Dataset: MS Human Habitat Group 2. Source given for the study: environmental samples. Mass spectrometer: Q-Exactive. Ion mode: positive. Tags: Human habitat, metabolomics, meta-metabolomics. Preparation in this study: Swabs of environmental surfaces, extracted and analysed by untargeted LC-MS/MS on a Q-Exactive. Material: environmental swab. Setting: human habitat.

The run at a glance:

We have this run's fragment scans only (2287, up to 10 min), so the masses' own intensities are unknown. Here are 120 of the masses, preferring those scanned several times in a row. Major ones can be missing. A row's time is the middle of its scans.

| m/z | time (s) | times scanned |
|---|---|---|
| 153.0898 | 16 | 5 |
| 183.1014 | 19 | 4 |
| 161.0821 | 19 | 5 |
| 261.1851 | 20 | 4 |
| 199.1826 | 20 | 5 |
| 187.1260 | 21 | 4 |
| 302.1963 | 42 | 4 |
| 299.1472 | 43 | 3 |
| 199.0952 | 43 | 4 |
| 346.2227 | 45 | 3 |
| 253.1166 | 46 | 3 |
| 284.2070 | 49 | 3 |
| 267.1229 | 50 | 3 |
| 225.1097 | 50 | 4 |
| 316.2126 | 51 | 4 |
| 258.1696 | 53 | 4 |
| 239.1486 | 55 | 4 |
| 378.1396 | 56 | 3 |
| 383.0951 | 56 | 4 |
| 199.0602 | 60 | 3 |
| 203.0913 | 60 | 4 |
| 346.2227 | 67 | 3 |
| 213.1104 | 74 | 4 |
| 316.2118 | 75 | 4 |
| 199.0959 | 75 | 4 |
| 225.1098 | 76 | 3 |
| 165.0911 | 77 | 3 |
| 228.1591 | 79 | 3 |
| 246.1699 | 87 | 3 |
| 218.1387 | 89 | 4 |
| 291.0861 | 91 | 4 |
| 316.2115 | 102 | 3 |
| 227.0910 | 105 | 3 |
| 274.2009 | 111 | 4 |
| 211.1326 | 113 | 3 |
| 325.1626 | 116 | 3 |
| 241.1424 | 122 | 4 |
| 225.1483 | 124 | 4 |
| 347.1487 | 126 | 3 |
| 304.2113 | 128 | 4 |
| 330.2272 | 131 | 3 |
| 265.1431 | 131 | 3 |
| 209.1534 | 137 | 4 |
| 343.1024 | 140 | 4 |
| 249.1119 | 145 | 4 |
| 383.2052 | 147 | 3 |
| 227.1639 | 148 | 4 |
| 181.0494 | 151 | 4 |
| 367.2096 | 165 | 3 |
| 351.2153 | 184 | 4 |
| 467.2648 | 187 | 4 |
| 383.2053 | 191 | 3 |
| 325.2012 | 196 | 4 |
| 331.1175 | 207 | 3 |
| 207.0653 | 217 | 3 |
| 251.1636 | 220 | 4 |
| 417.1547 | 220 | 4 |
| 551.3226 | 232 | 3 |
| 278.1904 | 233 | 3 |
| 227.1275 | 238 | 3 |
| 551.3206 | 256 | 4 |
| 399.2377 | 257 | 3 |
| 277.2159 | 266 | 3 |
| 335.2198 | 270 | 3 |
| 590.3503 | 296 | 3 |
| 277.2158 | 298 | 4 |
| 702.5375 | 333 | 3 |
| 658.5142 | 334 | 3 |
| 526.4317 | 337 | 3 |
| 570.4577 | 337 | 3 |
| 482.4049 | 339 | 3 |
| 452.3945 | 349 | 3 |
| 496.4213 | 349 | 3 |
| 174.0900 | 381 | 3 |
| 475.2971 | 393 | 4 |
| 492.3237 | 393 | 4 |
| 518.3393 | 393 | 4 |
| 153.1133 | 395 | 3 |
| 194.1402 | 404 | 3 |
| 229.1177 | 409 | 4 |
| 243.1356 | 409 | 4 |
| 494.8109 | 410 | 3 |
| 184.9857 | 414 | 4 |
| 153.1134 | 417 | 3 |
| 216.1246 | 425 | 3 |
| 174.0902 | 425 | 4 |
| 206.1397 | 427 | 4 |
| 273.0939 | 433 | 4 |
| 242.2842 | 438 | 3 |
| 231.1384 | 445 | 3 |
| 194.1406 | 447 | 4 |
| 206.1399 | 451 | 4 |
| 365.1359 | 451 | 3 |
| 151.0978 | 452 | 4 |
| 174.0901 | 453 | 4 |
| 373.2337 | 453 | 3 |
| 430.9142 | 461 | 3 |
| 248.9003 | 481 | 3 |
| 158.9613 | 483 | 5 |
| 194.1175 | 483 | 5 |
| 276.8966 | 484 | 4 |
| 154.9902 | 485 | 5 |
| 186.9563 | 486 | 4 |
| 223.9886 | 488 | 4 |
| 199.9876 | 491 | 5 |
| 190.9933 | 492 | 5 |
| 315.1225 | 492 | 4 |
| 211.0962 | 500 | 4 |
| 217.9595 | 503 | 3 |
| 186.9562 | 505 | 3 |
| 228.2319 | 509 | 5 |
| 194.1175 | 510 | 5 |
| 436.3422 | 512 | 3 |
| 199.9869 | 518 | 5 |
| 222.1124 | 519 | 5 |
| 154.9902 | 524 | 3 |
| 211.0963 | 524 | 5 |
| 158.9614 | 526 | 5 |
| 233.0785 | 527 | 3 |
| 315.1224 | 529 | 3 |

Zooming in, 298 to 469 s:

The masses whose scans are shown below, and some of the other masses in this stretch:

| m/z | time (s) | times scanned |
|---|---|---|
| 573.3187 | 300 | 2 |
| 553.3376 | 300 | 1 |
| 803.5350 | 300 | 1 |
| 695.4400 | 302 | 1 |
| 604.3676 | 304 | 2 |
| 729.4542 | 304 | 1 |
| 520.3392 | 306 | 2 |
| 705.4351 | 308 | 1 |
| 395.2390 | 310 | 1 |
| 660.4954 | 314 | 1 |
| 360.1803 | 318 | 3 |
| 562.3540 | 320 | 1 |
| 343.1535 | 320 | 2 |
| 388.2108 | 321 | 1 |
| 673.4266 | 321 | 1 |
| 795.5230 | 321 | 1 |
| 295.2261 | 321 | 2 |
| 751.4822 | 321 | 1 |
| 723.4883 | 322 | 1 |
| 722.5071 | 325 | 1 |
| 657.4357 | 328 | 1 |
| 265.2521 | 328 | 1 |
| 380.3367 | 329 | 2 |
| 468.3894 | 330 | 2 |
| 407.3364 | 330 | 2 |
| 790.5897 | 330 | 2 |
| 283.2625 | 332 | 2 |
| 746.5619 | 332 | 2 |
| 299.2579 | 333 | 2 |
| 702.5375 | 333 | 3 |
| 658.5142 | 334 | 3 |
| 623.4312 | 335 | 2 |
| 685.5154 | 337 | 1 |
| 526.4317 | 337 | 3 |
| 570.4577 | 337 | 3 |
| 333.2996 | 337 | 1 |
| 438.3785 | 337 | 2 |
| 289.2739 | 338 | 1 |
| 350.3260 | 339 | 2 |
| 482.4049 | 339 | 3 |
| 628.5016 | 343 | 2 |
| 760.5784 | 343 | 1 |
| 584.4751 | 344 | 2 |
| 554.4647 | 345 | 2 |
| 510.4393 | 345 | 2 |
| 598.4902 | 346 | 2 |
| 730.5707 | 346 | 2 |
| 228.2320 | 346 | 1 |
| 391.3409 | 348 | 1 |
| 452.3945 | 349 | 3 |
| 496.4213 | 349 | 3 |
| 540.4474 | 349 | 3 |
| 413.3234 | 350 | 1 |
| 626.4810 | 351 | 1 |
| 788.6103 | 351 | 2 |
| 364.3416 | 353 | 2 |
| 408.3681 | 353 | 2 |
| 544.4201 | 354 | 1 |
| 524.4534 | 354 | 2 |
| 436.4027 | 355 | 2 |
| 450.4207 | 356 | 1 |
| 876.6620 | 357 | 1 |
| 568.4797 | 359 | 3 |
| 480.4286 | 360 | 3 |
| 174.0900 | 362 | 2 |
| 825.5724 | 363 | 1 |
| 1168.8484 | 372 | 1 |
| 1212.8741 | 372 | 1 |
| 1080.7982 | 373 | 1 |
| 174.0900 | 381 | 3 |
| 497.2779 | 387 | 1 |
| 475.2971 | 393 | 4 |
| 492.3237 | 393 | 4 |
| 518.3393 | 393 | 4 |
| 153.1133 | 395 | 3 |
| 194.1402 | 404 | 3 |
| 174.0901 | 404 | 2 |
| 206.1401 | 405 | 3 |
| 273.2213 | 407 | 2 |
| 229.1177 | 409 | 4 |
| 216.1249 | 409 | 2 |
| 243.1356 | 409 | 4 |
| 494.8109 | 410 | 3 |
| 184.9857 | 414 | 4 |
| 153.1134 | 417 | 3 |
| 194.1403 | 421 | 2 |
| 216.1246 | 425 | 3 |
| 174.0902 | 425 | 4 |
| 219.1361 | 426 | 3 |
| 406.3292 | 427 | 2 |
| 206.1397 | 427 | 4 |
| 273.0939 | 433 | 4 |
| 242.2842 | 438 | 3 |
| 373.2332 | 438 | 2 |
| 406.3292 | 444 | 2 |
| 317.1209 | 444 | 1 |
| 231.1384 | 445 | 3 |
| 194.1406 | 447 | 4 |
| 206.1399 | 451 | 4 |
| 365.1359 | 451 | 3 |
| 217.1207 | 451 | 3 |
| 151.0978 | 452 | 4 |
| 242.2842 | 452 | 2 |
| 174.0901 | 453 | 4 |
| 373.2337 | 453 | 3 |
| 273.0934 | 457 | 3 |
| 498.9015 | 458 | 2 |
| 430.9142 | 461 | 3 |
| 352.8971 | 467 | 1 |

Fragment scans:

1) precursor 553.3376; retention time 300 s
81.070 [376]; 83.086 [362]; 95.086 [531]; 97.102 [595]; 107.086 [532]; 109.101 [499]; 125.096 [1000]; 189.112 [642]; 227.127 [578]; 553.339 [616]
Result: Tentative formulas, best first: C30H49O9+ 0.78. If C30H49O9+: assigned product ions: 227.127 C12H19O4+, 189.112 C9H17O4+, 109.101 C8H13+, 107.086 C8H11+, 97.102 C7H13+, 95.086 C7H11+, 83.086 C6H11+, 81.070 C6H9+. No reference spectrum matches.

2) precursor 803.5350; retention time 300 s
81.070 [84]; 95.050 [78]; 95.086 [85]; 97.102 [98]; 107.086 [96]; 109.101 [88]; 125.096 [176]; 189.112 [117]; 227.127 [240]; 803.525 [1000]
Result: By mass alone: 109.101 C8H13+, 107.086 C8H11+, 97.102 C7H13+, 95.086 C7H11+, 95.050 C6H7O+, 81.070 C6H9+. No formula scored well. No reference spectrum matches.

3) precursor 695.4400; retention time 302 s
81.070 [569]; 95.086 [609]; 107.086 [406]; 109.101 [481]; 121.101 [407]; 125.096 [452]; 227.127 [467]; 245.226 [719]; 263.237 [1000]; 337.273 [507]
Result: By mass alone: 121.101 C9H13+, 109.101 C8H13+, 107.086 C8H11+, 95.086 C7H11+, 81.070 C6H9+. No formula scored well. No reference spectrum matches.

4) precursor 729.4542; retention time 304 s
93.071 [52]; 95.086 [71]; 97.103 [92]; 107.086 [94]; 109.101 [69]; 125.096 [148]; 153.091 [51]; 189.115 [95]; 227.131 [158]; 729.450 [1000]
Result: By mass alone: 109.101 C8H13+, 107.086 C8H11+, 95.086 C7H11+. No formula scored well. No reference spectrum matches.

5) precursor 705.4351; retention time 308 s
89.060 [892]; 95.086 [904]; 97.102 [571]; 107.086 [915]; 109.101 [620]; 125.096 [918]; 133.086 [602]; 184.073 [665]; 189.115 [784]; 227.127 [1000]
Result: By mass alone: 133.086 C6H13O3+, 109.101 C8H13+, 107.086 C8H11+, 97.102 C7H13+, 95.086 C7H11+, 89.060 C4H9O2+. No formula scored well. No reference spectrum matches.

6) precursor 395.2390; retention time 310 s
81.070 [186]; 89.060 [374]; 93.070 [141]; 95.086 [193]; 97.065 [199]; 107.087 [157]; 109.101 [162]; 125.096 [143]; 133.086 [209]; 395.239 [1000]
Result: By mass alone: 133.086 C6H13O3+, 109.101 C8H13+, 97.065 C6H9O+, 95.086 C7H11+, 93.070 C7H9+, 89.060 C4H9O2+, 81.070 C6H9+. Tentative formulas, best first: C17H35N2O8+ 0.21. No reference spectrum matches. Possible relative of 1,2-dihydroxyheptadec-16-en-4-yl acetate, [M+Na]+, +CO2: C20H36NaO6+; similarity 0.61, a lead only.

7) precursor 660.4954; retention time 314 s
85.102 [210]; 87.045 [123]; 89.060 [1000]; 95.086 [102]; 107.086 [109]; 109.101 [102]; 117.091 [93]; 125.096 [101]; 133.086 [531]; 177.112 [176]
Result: By mass alone: 133.086 C6H13O3+, 117.091 C6H13O2+, 109.101 C8H13+, 107.086 C8H11+, 95.086 C7H11+, 89.060 C4H9O2+, 87.045 C4H7O2+, 85.102 C6H13+. No formula scored well. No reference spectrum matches.

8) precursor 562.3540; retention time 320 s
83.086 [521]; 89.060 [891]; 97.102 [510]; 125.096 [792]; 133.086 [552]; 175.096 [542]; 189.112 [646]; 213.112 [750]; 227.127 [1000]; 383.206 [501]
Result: By mass alone: 133.086 C6H13O3+, 97.102 C7H13+, 89.060 C4H9O2+, 83.086 C6H11+. No formula scored well. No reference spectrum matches.

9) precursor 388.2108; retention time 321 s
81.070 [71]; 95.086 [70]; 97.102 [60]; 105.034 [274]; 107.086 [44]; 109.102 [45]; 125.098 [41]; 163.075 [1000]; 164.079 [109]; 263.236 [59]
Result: Composition C22H30NO5+; not identified further.
Fragment ions:
  81.070 C6H9+
  95.086 C7H11+
  97.102 C7H13+
  105.034 C7H5O+
  107.086 C8H11+
  109.102 C8H13+
  163.075 C10H11O2+

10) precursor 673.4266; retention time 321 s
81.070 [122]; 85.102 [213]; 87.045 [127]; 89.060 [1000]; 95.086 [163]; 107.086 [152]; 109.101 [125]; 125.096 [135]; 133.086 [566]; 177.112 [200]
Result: By mass alone: 133.086 C6H13O3+, 109.101 C8H13+, 107.086 C8H11+, 95.086 C7H11+, 89.060 C4H9O2+, 87.045 C4H7O2+, 85.102 C6H13+, 81.070 C6H9+. No formula scored well. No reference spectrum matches.

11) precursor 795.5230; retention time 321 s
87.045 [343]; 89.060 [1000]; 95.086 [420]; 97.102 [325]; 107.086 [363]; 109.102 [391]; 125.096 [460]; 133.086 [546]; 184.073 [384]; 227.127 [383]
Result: By mass alone: 133.086 C6H13O3+, 109.102 C8H13+, 107.086 C8H11+, 97.102 C7H13+, 95.086 C7H11+, 89.060 C4H9O2+, 87.045 C4H7O2+. No formula scored well. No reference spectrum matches.

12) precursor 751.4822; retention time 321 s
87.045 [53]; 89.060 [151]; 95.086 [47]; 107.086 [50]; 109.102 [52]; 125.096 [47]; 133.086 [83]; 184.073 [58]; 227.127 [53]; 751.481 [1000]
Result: By mass alone: 133.086 C6H13O3+, 109.102 C8H13+, 107.086 C8H11+, 95.086 C7H11+, 89.060 C4H9O2+, 87.045 C4H7O2+. No formula scored well. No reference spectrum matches.

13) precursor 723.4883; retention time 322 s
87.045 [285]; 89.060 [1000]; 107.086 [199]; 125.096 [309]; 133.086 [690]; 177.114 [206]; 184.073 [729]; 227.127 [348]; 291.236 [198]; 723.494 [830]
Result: By mass alone: 133.086 C6H13O3+, 107.086 C8H11+, 89.060 C4H9O2+, 87.045 C4H7O2+. No formula scored well. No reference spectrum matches.

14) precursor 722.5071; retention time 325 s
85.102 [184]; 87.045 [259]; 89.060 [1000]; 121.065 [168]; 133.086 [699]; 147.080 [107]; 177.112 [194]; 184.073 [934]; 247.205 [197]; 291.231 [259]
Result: The ion is best explained as C41H73NO7P+.
Fragment ions:
  85.102 C6H13+
  87.045 C4H7O2+
  121.065 C8H9O+
  147.080 C10H11O+
  184.073 C5H15NO4P+
  247.205 C17H27O+
  291.231 C19H31O2+

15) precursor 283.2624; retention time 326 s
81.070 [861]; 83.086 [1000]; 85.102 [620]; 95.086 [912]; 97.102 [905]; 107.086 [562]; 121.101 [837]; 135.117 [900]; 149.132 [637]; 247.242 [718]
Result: Composition C18H35O2+; not identified further.
Fragment ions:
  81.070 C6H9+
  83.086 C6H11+
  85.102 C6H13+
  95.086 C7H11+
  97.102 C7H13+
  107.086 C8H11+
  121.101 C9H13+
  135.117 C10H15+
  149.132 C11H17+
  247.242 C18H31+ (2 H2O lost)

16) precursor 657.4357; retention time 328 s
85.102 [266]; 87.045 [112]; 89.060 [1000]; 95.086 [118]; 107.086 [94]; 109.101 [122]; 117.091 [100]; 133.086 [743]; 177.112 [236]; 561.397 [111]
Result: Tentative formulas, best first: C39H61O8+ 0.89. The first would be C39H60O8 as [M+H]+. If C39H61O8+: assigned ions: 561.397 C37H53O4+, 117.091 C6H13O2+, 109.101 C8H13+, 107.086 C8H11+, 95.086 C7H11+, 87.045 C4H7O2+, 85.102 C6H13+. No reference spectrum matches.

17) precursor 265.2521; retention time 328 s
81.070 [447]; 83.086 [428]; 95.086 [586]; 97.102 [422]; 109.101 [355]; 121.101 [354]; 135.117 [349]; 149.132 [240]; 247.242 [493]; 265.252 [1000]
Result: Composition C18H33O+; not identified further.
Fragment ions:
  81.070 C6H9+
  83.086 C6H11+
  95.086 C7H11+
  97.102 C7H13+
  109.101 C8H13+
  121.101 C9H13+
  135.117 C10H15+
  149.132 C11H17+
  247.242 C18H31+ (H2O lost)
  265.252 C18H33O+ (precursor)

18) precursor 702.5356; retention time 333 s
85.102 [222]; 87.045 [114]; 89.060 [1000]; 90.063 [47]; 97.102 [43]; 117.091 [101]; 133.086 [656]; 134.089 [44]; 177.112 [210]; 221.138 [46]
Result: Ion C35H76NO12+, likely [M+NH4]+ of C35H72O12; structure open. Likely class: Organooxygen compounds.
Fragment ions:
  85.102 C6H13+
  87.045 C4H7O2+
  89.060 C4H9O2+
  97.102 C7H13+
  117.091 C6H13O2+
  133.086 C6H13O3+
  177.112 C8H17O4+
  221.138 C10H21O5+

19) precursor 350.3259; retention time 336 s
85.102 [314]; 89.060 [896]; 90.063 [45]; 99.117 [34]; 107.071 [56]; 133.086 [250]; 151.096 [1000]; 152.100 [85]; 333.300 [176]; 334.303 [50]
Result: Tentatively 2-[2-(2-tridecoxyethoxy)ethoxy]ethanol, CCCCCCCCCCCCCOCCOCCOCCO or a related isomer (C19H40O4, [M+NH4]+). Likely class: Organooxygen compounds.
Fragment ions:
  85.102 C6H13+
  107.071 C4H11O3+
  151.096 C6H15O4+
  333.300 C19H41O4+ (NH3 lost)

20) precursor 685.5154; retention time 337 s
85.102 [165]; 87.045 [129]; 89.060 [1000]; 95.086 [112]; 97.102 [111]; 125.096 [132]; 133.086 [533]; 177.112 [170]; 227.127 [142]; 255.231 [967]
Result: By mass alone: 97.102 C7H13+, 95.086 C7H11+, 89.060 C4H9O2+, 87.045 C4H7O2+, 85.102 C6H13+. No formula scored well. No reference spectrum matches.

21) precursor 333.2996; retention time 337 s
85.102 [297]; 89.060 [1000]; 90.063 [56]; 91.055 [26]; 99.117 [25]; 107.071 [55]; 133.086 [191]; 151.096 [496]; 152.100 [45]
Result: Elutes with scan 19, and together they fit one molecule, C19H40O4, as [M+NH4]+ there and [M+H]+ here. That would make the ion C19H41O4+.
Fragment ions:
  85.102 C6H13+
  107.071 C4H11O3+
  151.096 C6H15O4+

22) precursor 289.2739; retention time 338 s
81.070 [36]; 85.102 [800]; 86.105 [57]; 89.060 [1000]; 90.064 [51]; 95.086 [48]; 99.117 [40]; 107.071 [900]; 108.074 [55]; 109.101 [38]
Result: Ion C17H37O3+, likely [M+H]+ of C17H36O3; structure open.
Fragment ions:
  85.102 C6H13+
  95.086 C7H11+
  107.071 C4H11O3+
Possible structures for C17H36O3 [M+H]+ (probability):
  2-(2-tridecoxyethoxy)ethanol, CCCCCCCCCCCCCOCCOCCO, p=10%
  other, p=90%

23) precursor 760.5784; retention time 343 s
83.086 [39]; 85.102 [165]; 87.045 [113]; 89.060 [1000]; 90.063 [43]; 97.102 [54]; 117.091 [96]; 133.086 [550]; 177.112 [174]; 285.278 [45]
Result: Ion C38H82NO13+, likely [M+NH4]+ of C38H78O13; structure open. Likely class: Organooxygen compounds.
Fragment ions:
  85.102 C6H13+
  87.045 C4H7O2+
  89.060 C4H9O2+
  97.102 C7H13+
  117.091 C6H13O2+
  133.086 C6H13O3+
  177.112 C8H17O4+
  285.278 C18H37O2+

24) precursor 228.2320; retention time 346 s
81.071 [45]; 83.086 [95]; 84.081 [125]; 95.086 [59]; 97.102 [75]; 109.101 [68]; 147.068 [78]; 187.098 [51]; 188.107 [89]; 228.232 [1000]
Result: Ion C14H30NO+, likely [M+H]+ of C14H29NO; structure open.
Fragment ions:
  81.071 C6H9+
  83.086 C6H11+
  84.081 C5H10N+
  95.086 C7H11+
  97.102 C7H13+
  109.101 C8H13+
  228.232 C14H30NO+ (precursor)
Possible structures for C14H29NO [M+H]+ (probability):
  N-tetradecylidenehydroxylamine, CCCCCCCCCCCCCC=NO, p=19%
  other, p=81%

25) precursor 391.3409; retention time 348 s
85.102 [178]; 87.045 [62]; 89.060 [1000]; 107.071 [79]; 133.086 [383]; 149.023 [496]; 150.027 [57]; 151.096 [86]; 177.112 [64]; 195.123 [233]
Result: [M+H]+ of C22H46O5; probably 2-[2-[2-(2-tetradecoxyethoxy)ethoxy]ethoxy]ethanol, CCCCCCCCCCCCCCOCCOCCOCCOCCO or a near isomer. Likely class: Organooxygen compounds.
Fragment ions:
  85.102 C6H13+
  87.045 C4H7O2+
  107.071 C4H11O3+
  151.096 C6H15O4+
  195.123 C8H19O5+

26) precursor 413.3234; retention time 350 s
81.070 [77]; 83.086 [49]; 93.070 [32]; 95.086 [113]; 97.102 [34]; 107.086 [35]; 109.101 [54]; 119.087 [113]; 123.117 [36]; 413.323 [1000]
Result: Elutes with scan 25, and the two masses fit one molecule, C22H46O5, as [M+H]+ there and [M+Na]+ here. That would make the ion C22H46NaO5+.
Fragment ions:
  81.070 C6H9+
  83.086 C6H11+
  93.070 C7H9+
  95.086 C7H11+
  97.102 C7H13+
  107.086 C8H11+
  109.101 C8H13+
  123.117 C9H15+
  413.323 C22H46NaO5+ (precursor)

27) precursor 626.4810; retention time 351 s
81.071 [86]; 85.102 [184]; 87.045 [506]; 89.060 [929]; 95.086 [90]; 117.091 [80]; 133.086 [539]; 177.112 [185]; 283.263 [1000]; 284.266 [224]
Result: Tentative composition C32H68NO10+.
Fragment ions:
  81.071 C6H9+
  85.102 C6H13+
  87.045 C4H7O2+
  89.060 C4H9O2+
  95.086 C7H11+
  117.091 C6H13O2+
  133.086 C6H13O3+
  177.112 C8H17O4+
  283.263 C18H35O2+
Possible structures for C32H64O10 [M+NH4]+ (probability):
  CCCCCCCCCCCCCCCC(=O)OCCOCCOCCOCCOCCOCCOCCOCCO, p=49%
  other, p=51%

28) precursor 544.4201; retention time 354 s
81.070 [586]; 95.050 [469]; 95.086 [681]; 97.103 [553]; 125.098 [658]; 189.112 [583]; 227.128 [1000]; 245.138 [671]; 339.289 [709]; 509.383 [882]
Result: Composition C30H58NO7+; not identified further.
Fragment ions:
  81.070 C6H9+
  95.050 C6H7O+
  95.086 C7H11+
  189.112 C9H17O4+
  227.128 C12H19O4+
  245.138 C12H21O5+
  339.289 C21H39O3+
  509.383 C30H53O6+ (H2O + NH3 lost)

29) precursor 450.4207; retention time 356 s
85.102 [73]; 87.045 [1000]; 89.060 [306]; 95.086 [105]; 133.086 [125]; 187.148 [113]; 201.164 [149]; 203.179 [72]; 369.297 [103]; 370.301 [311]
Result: By mass alone: 133.086 C6H13O3+, 95.086 C7H11+, 89.060 C4H9O2+, 87.045 C4H7O2+, 85.102 C6H13+. No formula scored well. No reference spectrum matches.

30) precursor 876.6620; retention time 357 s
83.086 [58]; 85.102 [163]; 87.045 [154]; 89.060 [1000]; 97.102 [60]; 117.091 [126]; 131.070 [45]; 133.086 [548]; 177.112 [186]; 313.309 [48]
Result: Ion C44H94NO15+, likely [M+NH4]+ of C44H90O15; structure open. Likely class: Organooxygen compounds.
Fragment ions:
  83.086 C6H11+
  85.102 C6H13+
  87.045 C4H7O2+
  89.060 C4H9O2+
  97.102 C7H13+
  117.091 C6H13O2+
  131.070 C6H11O3+
  133.086 C6H13O3+
  177.112 C8H17O4+
  313.309 C20H41O2+
Possible structures for C44H90O15 [M+NH4]+ (probability):
  CCCCCCCCCCCCCCCCOCCOCCOCCOCCOCCOCCOCCOCCOCCOCCOCCOCCOCCOCCO, p=43%
  other, p=57%

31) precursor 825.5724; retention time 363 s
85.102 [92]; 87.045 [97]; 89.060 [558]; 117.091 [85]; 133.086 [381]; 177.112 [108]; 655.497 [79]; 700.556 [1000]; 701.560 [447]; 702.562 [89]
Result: By mass alone: 133.086 C6H13O3+, 117.091 C6H13O2+, 89.060 C4H9O2+, 87.045 C4H7O2+, 85.102 C6H13+. No formula scored well. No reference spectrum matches.

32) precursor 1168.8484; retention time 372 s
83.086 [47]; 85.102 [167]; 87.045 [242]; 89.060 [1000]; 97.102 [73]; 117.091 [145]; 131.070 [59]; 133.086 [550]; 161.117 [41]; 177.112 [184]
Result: Tentatively CCCCCCCCCCCCCCCCCCOCCOCCOCCOCCOCCOCCOCCOCCOCCOCCOCCOCCOCCOCCOCCOCCOCCOCCOCCOCCO or a related isomer (C58H118O21, [M+NH4]+).
Fragment ions:
  83.086 C6H11+
  85.102 C6H13+
  87.045 C4H7O2+
  89.060 C4H9O2+
  97.102 C7H13+
  117.091 C6H13O2+
  131.070 C6H11O3+
  133.086 C6H13O3+
  161.117 C8H17O3+
  177.112 C8H17O4+

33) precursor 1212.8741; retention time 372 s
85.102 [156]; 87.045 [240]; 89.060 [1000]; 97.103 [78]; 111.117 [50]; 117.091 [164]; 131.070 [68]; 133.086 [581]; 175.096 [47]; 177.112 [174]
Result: Ion C60H126NO22+, likely [M+NH4]+ of C60H122O22; structure open.
Fragment ions:
  85.102 C6H13+
  87.045 C4H7O2+
  89.060 C4H9O2+
  111.117 C8H15+
  117.091 C6H13O2+
  131.070 C6H11O3+
  133.086 C6H13O3+
  175.096 C8H15O4+
  177.112 C8H17O4+
Possible structures for C60H122O22 [M+NH4]+ (probability):
  CCCCCCCCCCCCCCCCCCOCCOCCOCCOCCOCCOCCOCCOCCOCCOCCOCCOCCOCCOCCOCCOCCOCCOCCOCCOCCOCCO, p=42%
  other, p=58%

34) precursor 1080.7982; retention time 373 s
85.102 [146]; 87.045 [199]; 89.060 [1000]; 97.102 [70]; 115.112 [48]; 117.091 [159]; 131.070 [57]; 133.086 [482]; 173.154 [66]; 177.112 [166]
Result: Ion C54H114NO19+, likely [M+NH4]+ of C54H110O19; structure open. Likely class: Organooxygen compounds.
Fragment ions:
  85.102 C6H13+
  87.045 C4H7O2+
  89.060 C4H9O2+
  97.102 C7H13+
  115.112 C7H15O+
  117.091 C6H13O2+
  131.070 C6H11O3+
  133.086 C6H13O3+
  173.154 C10H21O2+
  177.112 C8H17O4+
Possible structures for C54H110O19 [M+NH4]+ (probability):
  CCCCCCCCCCCCCCCCCCOCCOCCOCCOCCOCCOCCOCCOCCOCCOCCOCCOCCOCCOCCOCCOCCOCCOCCO, p=48%
  other, p=52%

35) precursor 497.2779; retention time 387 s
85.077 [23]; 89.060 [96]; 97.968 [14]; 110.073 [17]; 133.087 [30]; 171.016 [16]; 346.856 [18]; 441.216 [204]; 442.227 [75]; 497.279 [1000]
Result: Composition C28H43NaO4P+; not identified further. This ion alone may not settle the call.

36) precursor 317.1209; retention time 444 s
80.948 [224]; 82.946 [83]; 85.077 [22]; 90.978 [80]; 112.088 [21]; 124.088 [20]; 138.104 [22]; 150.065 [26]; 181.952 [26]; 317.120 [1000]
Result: No formula scored well. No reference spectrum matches.

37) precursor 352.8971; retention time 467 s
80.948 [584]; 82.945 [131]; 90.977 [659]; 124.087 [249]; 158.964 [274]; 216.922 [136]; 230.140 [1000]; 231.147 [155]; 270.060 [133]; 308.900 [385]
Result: Probably not a sample metabolite as such: salt cluster ion, C4H4O8ClNa6+.

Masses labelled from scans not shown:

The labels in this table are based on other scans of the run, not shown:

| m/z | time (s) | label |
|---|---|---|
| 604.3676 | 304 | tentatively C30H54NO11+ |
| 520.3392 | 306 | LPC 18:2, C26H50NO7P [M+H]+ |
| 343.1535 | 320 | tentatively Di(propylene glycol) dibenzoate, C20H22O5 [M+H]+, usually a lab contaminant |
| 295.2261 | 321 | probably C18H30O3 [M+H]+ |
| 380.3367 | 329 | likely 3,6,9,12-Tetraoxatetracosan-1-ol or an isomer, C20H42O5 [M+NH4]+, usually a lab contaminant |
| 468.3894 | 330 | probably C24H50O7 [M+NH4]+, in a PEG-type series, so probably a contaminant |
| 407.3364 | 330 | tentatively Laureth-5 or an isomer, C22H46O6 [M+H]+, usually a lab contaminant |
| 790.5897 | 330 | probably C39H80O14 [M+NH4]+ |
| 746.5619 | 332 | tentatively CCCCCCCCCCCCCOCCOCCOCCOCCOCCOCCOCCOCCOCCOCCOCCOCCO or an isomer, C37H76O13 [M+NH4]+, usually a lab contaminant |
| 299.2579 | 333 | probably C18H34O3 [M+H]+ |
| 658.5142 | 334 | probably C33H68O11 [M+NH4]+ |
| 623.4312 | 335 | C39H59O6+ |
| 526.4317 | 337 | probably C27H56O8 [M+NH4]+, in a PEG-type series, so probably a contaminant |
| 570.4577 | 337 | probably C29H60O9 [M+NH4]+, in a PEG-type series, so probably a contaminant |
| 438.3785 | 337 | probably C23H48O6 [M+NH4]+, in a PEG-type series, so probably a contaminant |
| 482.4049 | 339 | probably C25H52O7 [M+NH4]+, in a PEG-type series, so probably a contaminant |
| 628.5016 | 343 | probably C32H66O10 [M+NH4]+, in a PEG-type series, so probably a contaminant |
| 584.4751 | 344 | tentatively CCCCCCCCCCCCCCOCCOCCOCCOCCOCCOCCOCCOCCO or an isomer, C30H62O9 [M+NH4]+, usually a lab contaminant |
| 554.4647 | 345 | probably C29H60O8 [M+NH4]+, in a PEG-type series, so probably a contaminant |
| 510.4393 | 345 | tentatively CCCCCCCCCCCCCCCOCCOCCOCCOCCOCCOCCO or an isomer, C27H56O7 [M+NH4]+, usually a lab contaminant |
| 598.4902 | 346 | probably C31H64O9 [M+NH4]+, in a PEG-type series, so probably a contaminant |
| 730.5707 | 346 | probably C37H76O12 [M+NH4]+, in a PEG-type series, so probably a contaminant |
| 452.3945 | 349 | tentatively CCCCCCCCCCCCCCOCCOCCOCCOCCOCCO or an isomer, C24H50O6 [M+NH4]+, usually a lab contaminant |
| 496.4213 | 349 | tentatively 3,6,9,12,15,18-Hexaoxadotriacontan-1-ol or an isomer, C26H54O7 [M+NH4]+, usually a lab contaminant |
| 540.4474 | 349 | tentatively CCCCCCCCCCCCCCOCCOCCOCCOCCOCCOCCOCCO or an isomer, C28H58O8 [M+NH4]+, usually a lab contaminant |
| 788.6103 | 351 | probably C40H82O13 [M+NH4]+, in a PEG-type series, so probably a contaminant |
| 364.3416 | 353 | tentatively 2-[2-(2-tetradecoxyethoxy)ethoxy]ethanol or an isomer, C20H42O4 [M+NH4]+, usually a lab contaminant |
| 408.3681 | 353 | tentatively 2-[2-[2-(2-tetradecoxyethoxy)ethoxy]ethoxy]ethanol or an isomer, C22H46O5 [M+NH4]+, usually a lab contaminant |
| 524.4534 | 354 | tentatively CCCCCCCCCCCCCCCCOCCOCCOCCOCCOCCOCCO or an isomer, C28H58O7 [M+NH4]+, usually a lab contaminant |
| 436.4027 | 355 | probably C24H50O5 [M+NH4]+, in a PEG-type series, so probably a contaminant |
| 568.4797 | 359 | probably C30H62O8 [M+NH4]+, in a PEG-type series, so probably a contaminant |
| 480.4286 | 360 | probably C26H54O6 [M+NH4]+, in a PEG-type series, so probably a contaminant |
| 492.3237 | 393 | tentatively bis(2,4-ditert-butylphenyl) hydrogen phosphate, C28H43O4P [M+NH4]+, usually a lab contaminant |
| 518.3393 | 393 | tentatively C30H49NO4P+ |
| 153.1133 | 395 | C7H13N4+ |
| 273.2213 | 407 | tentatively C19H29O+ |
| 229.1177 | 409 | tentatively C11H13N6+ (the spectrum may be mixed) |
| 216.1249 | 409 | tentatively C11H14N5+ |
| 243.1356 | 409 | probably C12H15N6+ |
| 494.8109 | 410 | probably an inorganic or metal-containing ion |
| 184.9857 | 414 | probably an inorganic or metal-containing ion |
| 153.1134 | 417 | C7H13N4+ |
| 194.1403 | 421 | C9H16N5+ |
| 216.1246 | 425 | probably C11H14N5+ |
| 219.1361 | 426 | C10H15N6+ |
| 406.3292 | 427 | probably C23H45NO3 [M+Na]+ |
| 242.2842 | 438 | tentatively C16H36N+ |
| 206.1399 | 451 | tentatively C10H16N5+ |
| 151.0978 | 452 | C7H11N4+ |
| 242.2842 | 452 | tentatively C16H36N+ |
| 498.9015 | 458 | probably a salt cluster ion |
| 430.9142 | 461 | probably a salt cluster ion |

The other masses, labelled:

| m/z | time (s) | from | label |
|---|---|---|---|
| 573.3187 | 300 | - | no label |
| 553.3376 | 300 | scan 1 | no label |
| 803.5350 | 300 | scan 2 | no label |
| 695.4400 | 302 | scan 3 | no label |
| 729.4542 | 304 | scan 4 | no label |
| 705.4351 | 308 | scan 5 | no label |
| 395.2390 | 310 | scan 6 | no label |
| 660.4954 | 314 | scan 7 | no label |
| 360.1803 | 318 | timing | probably [M+NH4]+ of the molecule that gives 343.1535 (tentatively Di(propylene glycol) dibenzoate), usually a lab contaminant |
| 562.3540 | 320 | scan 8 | no label |
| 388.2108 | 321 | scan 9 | C22H30NO5+ |
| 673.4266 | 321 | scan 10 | no label |
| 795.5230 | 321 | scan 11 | no label |
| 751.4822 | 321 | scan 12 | no label |
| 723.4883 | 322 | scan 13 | no label |
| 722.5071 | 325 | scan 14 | C41H73NO7P+, in a PEG-type series, so probably a contaminant |
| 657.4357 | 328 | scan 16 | no label |
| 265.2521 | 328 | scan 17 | C18H33O+ |
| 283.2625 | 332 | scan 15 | C18H35O2+ |
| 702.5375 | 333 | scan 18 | probably C35H72O12 [M+NH4]+ |
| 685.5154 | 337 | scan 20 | no label |
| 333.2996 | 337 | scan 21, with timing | probably [M+H]+ of the molecule that gives 350.3260 (tentatively 2-[2-(2-tridecoxyethoxy)ethoxy]ethanol or an isomer), usually a lab contaminant |
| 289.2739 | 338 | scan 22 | probably C17H36O3 [M+H]+, in a PEG-type series, so probably a contaminant |
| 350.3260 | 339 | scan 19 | tentatively 2-[2-(2-tridecoxyethoxy)ethoxy]ethanol or an isomer, C19H40O4 [M+NH4]+, usually a lab contaminant |
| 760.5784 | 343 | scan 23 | probably C38H78O13 [M+NH4]+, in a PEG-type series, so probably a contaminant |
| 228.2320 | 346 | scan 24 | probably C14H29NO [M+H]+ |
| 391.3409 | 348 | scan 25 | likely 2-[2-[2-(2-tetradecoxyethoxy)ethoxy]ethoxy]ethanol or an isomer, C22H46O5 [M+H]+, usually a lab contaminant |
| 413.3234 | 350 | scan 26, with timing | probably [M+Na]+ of the molecule that gives 391.3409 (C22H46O5), usually a lab contaminant |
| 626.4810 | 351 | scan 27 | tentatively C32H68NO10+ |
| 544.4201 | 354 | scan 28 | C30H58NO7+ |
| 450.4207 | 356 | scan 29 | no label |
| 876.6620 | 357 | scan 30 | probably C44H90O15 [M+NH4]+, in a PEG-type series, so probably a contaminant |
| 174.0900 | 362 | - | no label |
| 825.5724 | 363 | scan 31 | no label |
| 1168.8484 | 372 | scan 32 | tentatively CCCCCCCCCCCCCCCCCCOCCOCCOCCOCCOCCOCCOCCOCCOCCOCCOCCOCCOCCOCCOCCOCCOCCOCCOCCOCCO or an isomer, C58H118O21 [M+NH4]+, usually a lab contaminant |
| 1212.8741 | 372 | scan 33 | probably C60H122O22 [M+NH4]+, in a PEG-type series, so probably a contaminant |
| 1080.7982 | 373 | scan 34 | probably C54H110O19 [M+NH4]+, in a PEG-type series, so probably a contaminant |
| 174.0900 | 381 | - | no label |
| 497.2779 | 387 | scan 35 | probably C28H43NaO4P+ |
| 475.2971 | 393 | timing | probably [M+H]+ of the molecule that gives 492.3237 (C28H43O4P), usually a lab contaminant |
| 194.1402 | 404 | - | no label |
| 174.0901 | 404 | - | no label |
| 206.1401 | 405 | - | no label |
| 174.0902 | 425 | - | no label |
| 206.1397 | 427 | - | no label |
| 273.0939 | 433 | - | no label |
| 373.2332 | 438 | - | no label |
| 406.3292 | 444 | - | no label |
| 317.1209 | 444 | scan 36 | no label |
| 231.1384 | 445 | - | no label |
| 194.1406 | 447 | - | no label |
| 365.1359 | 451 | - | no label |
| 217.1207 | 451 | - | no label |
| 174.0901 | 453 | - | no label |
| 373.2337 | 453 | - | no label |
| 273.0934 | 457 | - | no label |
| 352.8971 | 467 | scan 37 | probably a salt cluster ion |

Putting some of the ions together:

- At 320 s, 2 masses probably come from one molecule, tentatively Di(propylene glycol) dibenzoate (C20H22O5), usually a lab contaminant: 343.1535 [M+H]+ and 360.1803 [M+NH4]+.
- At 339 s, 2 masses probably come from one molecule, tentatively 2-[2-(2-tridecoxyethoxy)ethoxy]ethanol or an isomer (C19H40O4), usually a lab contaminant: 350.3260 [M+NH4]+ and 333.2996 [M+H]+.
- At 348 s, 2 masses probably come from one molecule, likely 2-[2-[2-(2-tetradecoxyethoxy)ethoxy]ethoxy]ethanol or an isomer (C22H46O5), usually a lab contaminant: 391.3409 [M+H]+ and 413.3234 [M+Na]+.
- At 393 s, 2 masses probably come from one molecule, tentatively bis(2,4-ditert-butylphenyl) hydrogen phosphate (C28H43O4P), usually a lab contaminant: 492.3237 [M+NH4]+ and 475.2971 [M+H]+.